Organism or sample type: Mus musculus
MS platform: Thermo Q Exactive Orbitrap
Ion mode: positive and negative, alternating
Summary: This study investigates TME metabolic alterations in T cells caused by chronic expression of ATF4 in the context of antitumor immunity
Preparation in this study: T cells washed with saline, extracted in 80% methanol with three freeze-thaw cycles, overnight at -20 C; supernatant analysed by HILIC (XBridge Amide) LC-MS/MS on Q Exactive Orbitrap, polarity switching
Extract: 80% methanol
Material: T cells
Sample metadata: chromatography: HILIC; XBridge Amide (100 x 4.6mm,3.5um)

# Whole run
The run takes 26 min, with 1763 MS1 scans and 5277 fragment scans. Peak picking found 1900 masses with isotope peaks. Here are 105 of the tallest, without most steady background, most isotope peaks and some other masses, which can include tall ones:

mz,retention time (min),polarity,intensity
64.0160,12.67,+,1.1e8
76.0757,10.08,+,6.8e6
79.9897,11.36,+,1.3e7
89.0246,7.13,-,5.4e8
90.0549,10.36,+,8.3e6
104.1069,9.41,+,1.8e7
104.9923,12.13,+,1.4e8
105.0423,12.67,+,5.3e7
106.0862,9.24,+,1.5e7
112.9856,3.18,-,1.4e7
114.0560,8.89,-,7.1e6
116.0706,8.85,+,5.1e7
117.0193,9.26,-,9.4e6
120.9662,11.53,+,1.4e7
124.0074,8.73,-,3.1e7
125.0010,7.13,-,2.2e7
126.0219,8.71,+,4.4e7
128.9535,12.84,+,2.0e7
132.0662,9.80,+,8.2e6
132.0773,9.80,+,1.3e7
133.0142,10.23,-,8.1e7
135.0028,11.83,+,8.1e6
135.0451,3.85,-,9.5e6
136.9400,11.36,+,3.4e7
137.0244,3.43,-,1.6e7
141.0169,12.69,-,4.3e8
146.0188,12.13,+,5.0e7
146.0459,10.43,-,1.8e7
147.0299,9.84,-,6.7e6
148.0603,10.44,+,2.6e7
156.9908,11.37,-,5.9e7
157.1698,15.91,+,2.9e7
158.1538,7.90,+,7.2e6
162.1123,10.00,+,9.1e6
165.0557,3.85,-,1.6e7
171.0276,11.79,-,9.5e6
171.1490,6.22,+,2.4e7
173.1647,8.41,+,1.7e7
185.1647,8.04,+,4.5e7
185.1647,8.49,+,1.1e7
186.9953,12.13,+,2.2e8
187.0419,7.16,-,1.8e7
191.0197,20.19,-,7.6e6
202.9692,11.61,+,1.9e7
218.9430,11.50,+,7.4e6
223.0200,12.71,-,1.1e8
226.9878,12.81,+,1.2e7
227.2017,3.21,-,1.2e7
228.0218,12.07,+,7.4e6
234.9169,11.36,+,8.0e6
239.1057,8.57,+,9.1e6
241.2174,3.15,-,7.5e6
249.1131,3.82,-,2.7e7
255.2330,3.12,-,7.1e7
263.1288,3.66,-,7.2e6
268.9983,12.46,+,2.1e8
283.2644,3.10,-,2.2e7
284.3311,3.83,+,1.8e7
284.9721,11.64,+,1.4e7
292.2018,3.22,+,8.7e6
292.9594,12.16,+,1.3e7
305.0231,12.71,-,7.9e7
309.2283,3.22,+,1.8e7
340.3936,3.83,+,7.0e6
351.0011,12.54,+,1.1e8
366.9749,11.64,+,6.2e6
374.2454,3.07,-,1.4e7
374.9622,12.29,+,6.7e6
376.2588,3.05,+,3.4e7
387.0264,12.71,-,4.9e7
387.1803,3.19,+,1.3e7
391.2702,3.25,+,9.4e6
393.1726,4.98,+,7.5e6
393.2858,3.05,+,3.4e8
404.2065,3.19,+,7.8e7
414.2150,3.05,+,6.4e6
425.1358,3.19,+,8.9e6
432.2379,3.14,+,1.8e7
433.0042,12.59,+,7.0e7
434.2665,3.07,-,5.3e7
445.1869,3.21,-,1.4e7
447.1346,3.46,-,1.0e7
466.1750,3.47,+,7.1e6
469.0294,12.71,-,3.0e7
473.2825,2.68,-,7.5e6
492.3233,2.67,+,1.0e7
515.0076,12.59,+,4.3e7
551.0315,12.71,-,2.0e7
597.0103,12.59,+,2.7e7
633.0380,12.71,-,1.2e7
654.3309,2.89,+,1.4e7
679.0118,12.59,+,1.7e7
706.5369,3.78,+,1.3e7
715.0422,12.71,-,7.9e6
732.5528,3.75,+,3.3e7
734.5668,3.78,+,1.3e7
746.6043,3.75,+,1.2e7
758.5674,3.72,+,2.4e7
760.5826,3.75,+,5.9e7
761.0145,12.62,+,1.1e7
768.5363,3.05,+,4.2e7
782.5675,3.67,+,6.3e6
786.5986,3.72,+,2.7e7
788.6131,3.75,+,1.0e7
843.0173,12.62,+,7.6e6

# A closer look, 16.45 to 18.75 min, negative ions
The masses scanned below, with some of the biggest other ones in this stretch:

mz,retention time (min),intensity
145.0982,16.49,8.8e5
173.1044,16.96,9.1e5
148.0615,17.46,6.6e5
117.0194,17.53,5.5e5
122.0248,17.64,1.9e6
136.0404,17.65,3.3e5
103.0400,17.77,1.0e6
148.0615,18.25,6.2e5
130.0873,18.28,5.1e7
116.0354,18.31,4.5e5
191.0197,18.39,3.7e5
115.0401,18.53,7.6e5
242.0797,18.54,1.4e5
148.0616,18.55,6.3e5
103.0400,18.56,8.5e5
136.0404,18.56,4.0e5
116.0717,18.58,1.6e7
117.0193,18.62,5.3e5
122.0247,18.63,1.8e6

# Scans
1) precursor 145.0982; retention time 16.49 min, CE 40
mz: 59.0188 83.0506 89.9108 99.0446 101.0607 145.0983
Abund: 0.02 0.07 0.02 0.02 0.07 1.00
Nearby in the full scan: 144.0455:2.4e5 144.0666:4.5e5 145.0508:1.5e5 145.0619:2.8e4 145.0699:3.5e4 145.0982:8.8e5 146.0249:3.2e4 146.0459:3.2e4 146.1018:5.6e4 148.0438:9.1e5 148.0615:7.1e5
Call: Ion C6H13N2O2-, likely [M-H]- of C6H14N2O2; structure open. Estimated probability 0.73.
Fragment ions: 83.0506 C5H7O- (loss of CH6N2O) | 99.0446 C5H7O2- (loss of CH6N2) | 101.0607 C5H9O2- (loss of CH4N2) | 145.0983 C6H13N2O2- (precursor)

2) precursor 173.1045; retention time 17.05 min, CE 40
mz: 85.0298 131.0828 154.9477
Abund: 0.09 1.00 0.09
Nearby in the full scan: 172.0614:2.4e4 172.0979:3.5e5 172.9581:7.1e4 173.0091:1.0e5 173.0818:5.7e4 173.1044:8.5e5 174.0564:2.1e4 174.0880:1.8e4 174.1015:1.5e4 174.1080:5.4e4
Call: Arginine, NC(N)=NCCCC(N)C(=O)O; C6H14N4O2, [M-H]-. No standard was run. Estimated probability 0.91.
Fragment ions: 85.0298 C4H5O2- (loss of C2H8N4) | 131.0828 C5H11N2O2- (loss of CH2N2)
Chance of each structure for C6H14N4O2 [M-H]-: 91% Arginine, NC(N)=NCCCC(N)C(=O)O | 9% not listed

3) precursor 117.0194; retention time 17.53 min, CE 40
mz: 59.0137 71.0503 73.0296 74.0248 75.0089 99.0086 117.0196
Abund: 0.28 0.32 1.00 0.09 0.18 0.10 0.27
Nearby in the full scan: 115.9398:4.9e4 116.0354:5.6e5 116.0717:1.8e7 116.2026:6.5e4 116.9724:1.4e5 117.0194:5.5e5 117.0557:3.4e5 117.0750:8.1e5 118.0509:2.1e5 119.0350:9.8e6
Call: The ion is C4H5O4-. Estimated probability 1.00.
Fragment ions: 59.0137 C2H3O2- (loss of C2H2O2) | 73.0296 C3H5O2- (loss of CO2) | 75.0089 C2H3O3- (loss of C2H2O) | 99.0086 C4H3O3- (loss of H2O) | 117.0196 C4H5O4- (precursor)

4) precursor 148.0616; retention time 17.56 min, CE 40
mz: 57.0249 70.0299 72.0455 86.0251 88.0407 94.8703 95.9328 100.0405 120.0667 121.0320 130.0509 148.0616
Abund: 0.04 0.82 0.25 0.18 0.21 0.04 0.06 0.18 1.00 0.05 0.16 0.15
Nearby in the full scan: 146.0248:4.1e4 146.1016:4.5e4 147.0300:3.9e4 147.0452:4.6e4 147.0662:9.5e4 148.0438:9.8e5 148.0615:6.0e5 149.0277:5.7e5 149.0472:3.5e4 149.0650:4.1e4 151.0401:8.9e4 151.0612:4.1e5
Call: The ion is C5H10NO4-. Estimated probability 1.00.
Fragment ions: 70.0299 C3H4NO- (loss of C2H6O3) | 72.0455 C3H6NO- (loss of C2H4O3) | 86.0251 C3H4NO2- (loss of C2H6O2) | 88.0407 C3H6NO2- (loss of C2H4O2) | 100.0405 C4H6NO2- (loss of CH4O2) | 120.0667 C4H10NO3- (loss of CO) | 130.0509 C5H8NO3- (loss of H2O) | 148.0616 C5H10NO4- (precursor)

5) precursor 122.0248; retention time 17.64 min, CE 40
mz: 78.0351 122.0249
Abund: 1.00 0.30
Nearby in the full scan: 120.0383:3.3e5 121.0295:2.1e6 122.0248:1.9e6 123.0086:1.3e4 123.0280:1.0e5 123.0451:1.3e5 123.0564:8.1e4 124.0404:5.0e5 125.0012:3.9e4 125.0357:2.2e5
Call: Ion C6H4NO2-, likely [M-H]- of C6H5NO2; structure open. Estimated probability 0.97.
Fragment ions: 78.0351 C5H4N- (loss of CO2) | 122.0249 C6H4NO2- (precursor)
Chance of each structure for C6H5NO2 [M-H]-: 8% nicotinic acid, O=C(O)c1cccnc1 | 4% Isonicotinic acid, O=C(O)c1ccncc1 | 88% not listed

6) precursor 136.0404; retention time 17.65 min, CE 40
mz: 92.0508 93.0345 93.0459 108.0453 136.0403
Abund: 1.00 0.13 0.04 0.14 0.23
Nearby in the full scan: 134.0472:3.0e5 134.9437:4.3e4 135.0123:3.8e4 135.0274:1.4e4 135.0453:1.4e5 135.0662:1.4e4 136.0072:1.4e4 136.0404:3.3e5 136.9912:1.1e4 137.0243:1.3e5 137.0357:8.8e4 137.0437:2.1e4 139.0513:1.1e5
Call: Ion C7H6NO2-, likely [M-H]- of C7H7NO2; structure open. Estimated probability 0.98.
Fragment ions: 92.0508 C6H6N- (loss of CO2) | 93.0345 C6H5O- (loss of HNCO) | 108.0453 C6H6NO- (loss of CO) | 136.0403 C7H6NO2- (precursor)
Chance of each structure for C7H7NO2 [M-H]-: 5% 2-Aminobenzoic acid, Nc1ccccc1C(=O)O | 3% N-hydroxy-N-phenylformamide, O=CN(O)c1ccccc1 | 3% 4-aminobenzoic acid, Nc1ccc(C(=O)O)cc1 | 89% not listed

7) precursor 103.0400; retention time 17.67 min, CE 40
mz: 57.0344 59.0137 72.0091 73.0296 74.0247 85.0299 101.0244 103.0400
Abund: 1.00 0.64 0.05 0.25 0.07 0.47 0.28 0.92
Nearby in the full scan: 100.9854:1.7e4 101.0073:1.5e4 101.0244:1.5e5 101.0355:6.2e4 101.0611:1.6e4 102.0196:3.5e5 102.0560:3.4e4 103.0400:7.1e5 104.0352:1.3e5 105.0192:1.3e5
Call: The ion is C4H7O3-. Estimated probability 1.00.
Fragment ions: 57.0344 C3H5O- (loss of CH2O2) | 59.0137 C2H3O2- (loss of C2H4O) | 73.0296 C3H5O2- (loss of CH2O) | 85.0299 C4H5O2- (loss of H2O) | 103.0400 C4H7O3- (precursor)

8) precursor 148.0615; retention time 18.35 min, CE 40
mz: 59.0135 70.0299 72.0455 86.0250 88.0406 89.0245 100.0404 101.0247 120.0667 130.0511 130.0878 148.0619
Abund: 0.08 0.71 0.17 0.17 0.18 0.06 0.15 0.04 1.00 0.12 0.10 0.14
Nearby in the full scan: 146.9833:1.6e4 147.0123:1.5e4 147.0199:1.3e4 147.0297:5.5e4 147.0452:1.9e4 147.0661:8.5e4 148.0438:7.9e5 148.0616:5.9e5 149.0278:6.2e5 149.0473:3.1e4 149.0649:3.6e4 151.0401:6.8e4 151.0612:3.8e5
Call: The ion is C5H10NO4-. Estimated probability 1.00.
Fragment ions: 59.0135 C2H3O2- (loss of C3H7NO2) | 70.0299 C3H4NO- (loss of C2H6O3) | 72.0455 C3H6NO- (loss of C2H4O3) | 86.0250 C3H4NO2- (loss of C2H6O2) | 88.0406 C3H6NO2- (loss of C2H4O2) | 89.0245 C3H5O3- (loss of C2H5NO) | 100.0404 C4H6NO2- (loss of CH4O2) | 101.0247 C4H5O3- (loss of CH5NO) | 120.0667 C4H10NO3- (loss of CO) | 130.0511 C5H8NO3- (loss of H2O) | 148.0619 C5H10NO4- (precursor)

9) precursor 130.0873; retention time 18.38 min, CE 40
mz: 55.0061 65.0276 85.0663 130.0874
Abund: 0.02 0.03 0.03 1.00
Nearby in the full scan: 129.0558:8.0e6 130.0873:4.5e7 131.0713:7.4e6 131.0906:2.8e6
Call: The ion is C6H12NO2-. Estimated probability 0.96.
Fragment ions: 65.0276 C4H3N-• | 85.0663 C5H9O- (loss of CH3NO) | 130.0874 C6H12NO2- (precursor)

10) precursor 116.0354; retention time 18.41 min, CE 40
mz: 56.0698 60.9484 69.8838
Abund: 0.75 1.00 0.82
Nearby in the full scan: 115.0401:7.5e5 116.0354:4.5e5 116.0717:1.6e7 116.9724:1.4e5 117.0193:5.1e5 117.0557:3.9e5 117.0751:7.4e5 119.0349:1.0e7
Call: Ion formula probably C4H6NO3-. The spectrum may be mixed.

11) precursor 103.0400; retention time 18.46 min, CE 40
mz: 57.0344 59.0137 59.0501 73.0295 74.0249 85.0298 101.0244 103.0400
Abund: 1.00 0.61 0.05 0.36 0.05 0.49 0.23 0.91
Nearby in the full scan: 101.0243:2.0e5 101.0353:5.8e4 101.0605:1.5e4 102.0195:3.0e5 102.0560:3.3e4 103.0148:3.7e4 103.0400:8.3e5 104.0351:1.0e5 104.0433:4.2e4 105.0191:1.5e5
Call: The ion is C4H7O3-. Estimated probability 1.00.
Fragment ions: 57.0344 C3H5O- (loss of CH2O2) | 59.0137 C2H3O2- (loss of C2H4O) | 59.0501 C3H7O- (loss of CO2) | 73.0295 C3H5O2- (loss of CH2O) | 85.0298 C4H5O2- (loss of H2O) | 103.0400 C4H7O3- (precursor)

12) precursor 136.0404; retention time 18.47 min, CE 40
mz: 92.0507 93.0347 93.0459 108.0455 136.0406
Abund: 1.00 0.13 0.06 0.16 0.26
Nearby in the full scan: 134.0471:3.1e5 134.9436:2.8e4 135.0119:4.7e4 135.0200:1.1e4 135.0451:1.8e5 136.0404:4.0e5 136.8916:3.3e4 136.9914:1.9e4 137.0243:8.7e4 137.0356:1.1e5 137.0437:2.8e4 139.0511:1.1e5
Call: Ion C7H6NO2-, likely [M-H]- of C7H7NO2; structure open. Estimated probability 0.98.
Fragment ions: 92.0507 C6H6N- (loss of CO2) | 93.0347 C6H5O- (loss of HNCO) | 108.0455 C6H6NO- (loss of CO) | 136.0406 C7H6NO2- (precursor)
Chance of each structure for C7H7NO2 [M-H]-: 5% 2-Aminobenzoic acid, Nc1ccccc1C(=O)O | 3% N-hydroxy-N-phenylformamide, O=CN(O)c1ccccc1 | 3% 4-aminobenzoic acid, Nc1ccc(C(=O)O)cc1 | 89% not listed

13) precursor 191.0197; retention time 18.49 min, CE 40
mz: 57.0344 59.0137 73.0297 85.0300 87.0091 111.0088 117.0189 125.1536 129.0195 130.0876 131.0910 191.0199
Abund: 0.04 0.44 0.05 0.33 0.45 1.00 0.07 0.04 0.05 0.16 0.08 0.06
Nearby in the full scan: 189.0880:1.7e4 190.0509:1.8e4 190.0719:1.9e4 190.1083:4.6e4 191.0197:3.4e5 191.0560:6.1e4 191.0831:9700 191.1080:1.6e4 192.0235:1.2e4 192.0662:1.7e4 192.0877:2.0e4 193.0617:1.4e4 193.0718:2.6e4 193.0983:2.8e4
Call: [M-H]- of C6H8O7. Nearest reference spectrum Citric acid, O=C(O)CC(O)(CC(=O)O)C(=O)O; the fit is partial, so an isomer is as likely.
Fragment ions: 57.0344 C3H5O- (loss of C3H2O6) | 59.0137 C2H3O2- (loss of C4H4O5) | 85.0300 C4H5O2- (loss of C2H2O5) | 87.0091 C3H3O3- (loss of C3H4O4) | 111.0088 C5H3O3- (loss of CH4O4) | 129.0195 C5H5O4- (loss of CH2O3) | 191.0199 C6H7O7- (precursor)

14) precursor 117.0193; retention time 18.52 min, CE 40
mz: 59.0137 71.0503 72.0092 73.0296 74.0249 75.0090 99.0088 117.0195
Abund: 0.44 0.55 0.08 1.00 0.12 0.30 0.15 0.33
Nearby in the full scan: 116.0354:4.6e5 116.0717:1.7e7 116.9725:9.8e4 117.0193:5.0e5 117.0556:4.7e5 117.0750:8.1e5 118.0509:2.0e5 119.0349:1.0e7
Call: The ion is C4H5O4-. Estimated probability 1.00.
Fragment ions: 59.0137 C2H3O2- (loss of C2H2O2) | 73.0296 C3H5O2- (loss of CO2) | 75.0090 C2H3O3- (loss of C2H2O) | 99.0088 C4H3O3- (loss of H2O) | 117.0195 C4H5O4- (precursor)

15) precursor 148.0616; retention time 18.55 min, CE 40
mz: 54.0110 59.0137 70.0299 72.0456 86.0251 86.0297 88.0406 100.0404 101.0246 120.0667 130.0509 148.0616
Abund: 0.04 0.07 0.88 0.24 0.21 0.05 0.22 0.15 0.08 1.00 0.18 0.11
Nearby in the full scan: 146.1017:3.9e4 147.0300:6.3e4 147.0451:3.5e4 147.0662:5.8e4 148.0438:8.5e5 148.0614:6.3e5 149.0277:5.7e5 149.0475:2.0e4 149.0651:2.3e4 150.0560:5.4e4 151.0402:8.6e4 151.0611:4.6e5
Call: The ion is C5H10NO4-. Estimated probability 1.00.
Fragment ions: 59.0137 C2H3O2- (loss of C3H7NO2) | 70.0299 C3H4NO- (loss of C2H6O3) | 72.0456 C3H6NO- (loss of C2H4O3) | 86.0251 C3H4NO2- (loss of C2H6O2) | 88.0406 C3H6NO2- (loss of C2H4O2) | 100.0404 C4H6NO2- (loss of CH4O2) | 101.0246 C4H5O3- (loss of CH5NO) | 120.0667 C4H10NO3- (loss of CO) | 130.0509 C5H8NO3- (loss of H2O) | 148.0616 C5H10NO4- (precursor)

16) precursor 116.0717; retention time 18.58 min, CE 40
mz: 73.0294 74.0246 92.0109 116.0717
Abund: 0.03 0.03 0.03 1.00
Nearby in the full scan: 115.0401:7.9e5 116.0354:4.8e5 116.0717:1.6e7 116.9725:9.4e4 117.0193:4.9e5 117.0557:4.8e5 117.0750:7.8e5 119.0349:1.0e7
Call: The ion is C5H10NO2-. Estimated probability 0.98.
Fragment ions: 73.0294 C3H5O2- (loss of C2H5N) | 74.0246 C2H4NO2- (loss of C3H6) | 116.0717 C5H10NO2- (precursor)

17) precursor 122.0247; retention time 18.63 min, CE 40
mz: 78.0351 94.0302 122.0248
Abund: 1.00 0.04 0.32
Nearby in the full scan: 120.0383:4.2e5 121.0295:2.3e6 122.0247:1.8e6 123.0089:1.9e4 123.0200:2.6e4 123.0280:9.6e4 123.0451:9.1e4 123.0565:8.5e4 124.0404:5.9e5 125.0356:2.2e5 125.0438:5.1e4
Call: Ion C6H4NO2-, likely [M-H]- of C6H5NO2; structure open. Estimated probability 0.97.
Fragment ions: 78.0351 C5H4N- (loss of CO2) | 94.0302 C5H4NO- (loss of CO) | 122.0248 C6H4NO2- (precursor)

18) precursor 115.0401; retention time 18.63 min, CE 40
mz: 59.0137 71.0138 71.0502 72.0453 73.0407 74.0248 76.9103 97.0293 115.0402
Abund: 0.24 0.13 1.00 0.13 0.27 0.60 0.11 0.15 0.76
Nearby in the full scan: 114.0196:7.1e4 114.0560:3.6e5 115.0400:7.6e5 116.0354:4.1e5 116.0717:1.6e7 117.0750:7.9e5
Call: Ion C5H7O3-, likely [M-H]- of C5H8O3; structure open. Estimated probability 0.94.
Fragment ions: 59.0137 C2H3O2- (loss of C3H4O) | 71.0138 C3H3O2- (loss of C2H4O) | 71.0502 C4H7O- (loss of CO2) | 97.0293 C5H5O2- (loss of H2O) | 115.0402 C5H7O3- (precursor)
Chance of each structure for C5H8O3 [M-H]-: 34% 5-oxopentanoate, O=CCCCC(=O)O | 66% not listed

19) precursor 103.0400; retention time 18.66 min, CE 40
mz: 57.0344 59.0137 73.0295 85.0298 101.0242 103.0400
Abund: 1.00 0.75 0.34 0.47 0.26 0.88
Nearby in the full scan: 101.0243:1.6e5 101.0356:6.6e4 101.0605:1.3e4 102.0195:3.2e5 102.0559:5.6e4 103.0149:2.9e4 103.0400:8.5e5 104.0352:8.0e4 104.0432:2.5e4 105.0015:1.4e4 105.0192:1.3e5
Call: The ion is C4H7O3-. Estimated probability 1.00.
Fragment ions: 57.0344 C3H5O- (loss of CH2O2) | 59.0137 C2H3O2- (loss of C2H4O) | 73.0295 C3H5O2- (loss of CH2O) | 85.0298 C4H5O2- (loss of H2O) | 103.0400 C4H7O3- (precursor)

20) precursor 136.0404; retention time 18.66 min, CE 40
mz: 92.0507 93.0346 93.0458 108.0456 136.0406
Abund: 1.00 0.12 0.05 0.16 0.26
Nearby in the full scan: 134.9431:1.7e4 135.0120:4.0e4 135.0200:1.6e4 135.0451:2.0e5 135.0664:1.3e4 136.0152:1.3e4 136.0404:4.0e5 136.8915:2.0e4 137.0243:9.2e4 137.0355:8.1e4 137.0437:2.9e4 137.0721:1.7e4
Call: Ion C7H6NO2-, likely [M-H]- of C7H7NO2; structure open. Estimated probability 0.98.
Fragment ions: 92.0507 C6H6N- (loss of CO2) | 93.0346 C6H5O- (loss of HNCO) | 108.0456 C6H6NO- (loss of CO) | 136.0406 C7H6NO2- (precursor)
Chance of each structure for C7H7NO2 [M-H]-: 5% 2-Aminobenzoic acid, Nc1ccccc1C(=O)O | 3% N-hydroxy-N-phenylformamide, O=CN(O)c1ccccc1 | 3% 4-aminobenzoic acid, Nc1ccc(C(=O)O)cc1 | 89% not listed

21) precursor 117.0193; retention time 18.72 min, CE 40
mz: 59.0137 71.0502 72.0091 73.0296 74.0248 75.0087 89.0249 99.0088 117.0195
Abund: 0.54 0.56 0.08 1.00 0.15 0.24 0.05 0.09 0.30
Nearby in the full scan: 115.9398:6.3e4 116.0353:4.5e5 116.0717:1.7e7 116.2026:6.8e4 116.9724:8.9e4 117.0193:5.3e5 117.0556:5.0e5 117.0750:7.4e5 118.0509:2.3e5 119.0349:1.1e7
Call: The ion is C4H5O4-. Estimated probability 1.00.
Fragment ions: 59.0137 C2H3O2- (loss of C2H2O2) | 73.0296 C3H5O2- (loss of CO2) | 75.0087 C2H3O3- (loss of C2H2O) | 89.0249 C3H5O3- (loss of CO) | 99.0088 C4H3O3- (loss of H2O) | 117.0195 C4H5O4- (precursor)

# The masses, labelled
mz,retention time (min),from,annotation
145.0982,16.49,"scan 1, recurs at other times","probably C6H14N2O2 [M-H]- (perhaps background, or a peak's tail)"
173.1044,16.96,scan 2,"Arginine, C6H14N4O2 [M-H]-"
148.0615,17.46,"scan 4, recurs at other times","C5H10NO4- (perhaps background, or a peak's tail)"
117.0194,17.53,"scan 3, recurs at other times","C4H5O4- (perhaps background, or a peak's tail)"
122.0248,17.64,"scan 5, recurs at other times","probably C6H5NO2 [M-H]- (perhaps background, or a peak's tail)"
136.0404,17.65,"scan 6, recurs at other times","probably C7H7NO2 [M-H]- (perhaps background, or a peak's tail)"
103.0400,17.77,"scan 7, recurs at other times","C4H7O3- (perhaps background, or a peak's tail)"
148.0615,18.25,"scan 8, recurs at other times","C5H10NO4- (perhaps background, or a peak's tail)"
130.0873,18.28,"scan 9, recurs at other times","C6H12NO2- (perhaps background, or a peak's tail)"
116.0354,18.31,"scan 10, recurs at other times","tentatively C4H6NO3- (the spectrum may be mixed) (perhaps background, or a peak's tail)"
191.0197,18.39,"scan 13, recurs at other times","tentatively Citric acid or an isomer, C6H8O7 [M-H]- (perhaps background, or a peak's tail)"
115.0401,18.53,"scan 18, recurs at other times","probably C5H8O3 [M-H]- (perhaps background, or a peak's tail)"
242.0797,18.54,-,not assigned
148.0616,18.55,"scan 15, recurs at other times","C5H10NO4- (perhaps background, or a peak's tail)"
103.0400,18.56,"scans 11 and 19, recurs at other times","C4H7O3- (perhaps background, or a peak's tail)"
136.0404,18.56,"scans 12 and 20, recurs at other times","probably C7H7NO2 [M-H]- (perhaps background, or a peak's tail)"
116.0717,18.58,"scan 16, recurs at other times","C5H10NO2- (perhaps background, or a peak's tail)"
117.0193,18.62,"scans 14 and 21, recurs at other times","C4H5O4- (perhaps background, or a peak's tail)"
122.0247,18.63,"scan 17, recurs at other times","probably C6H5NO2 [M-H]- (perhaps background, or a peak's tail)"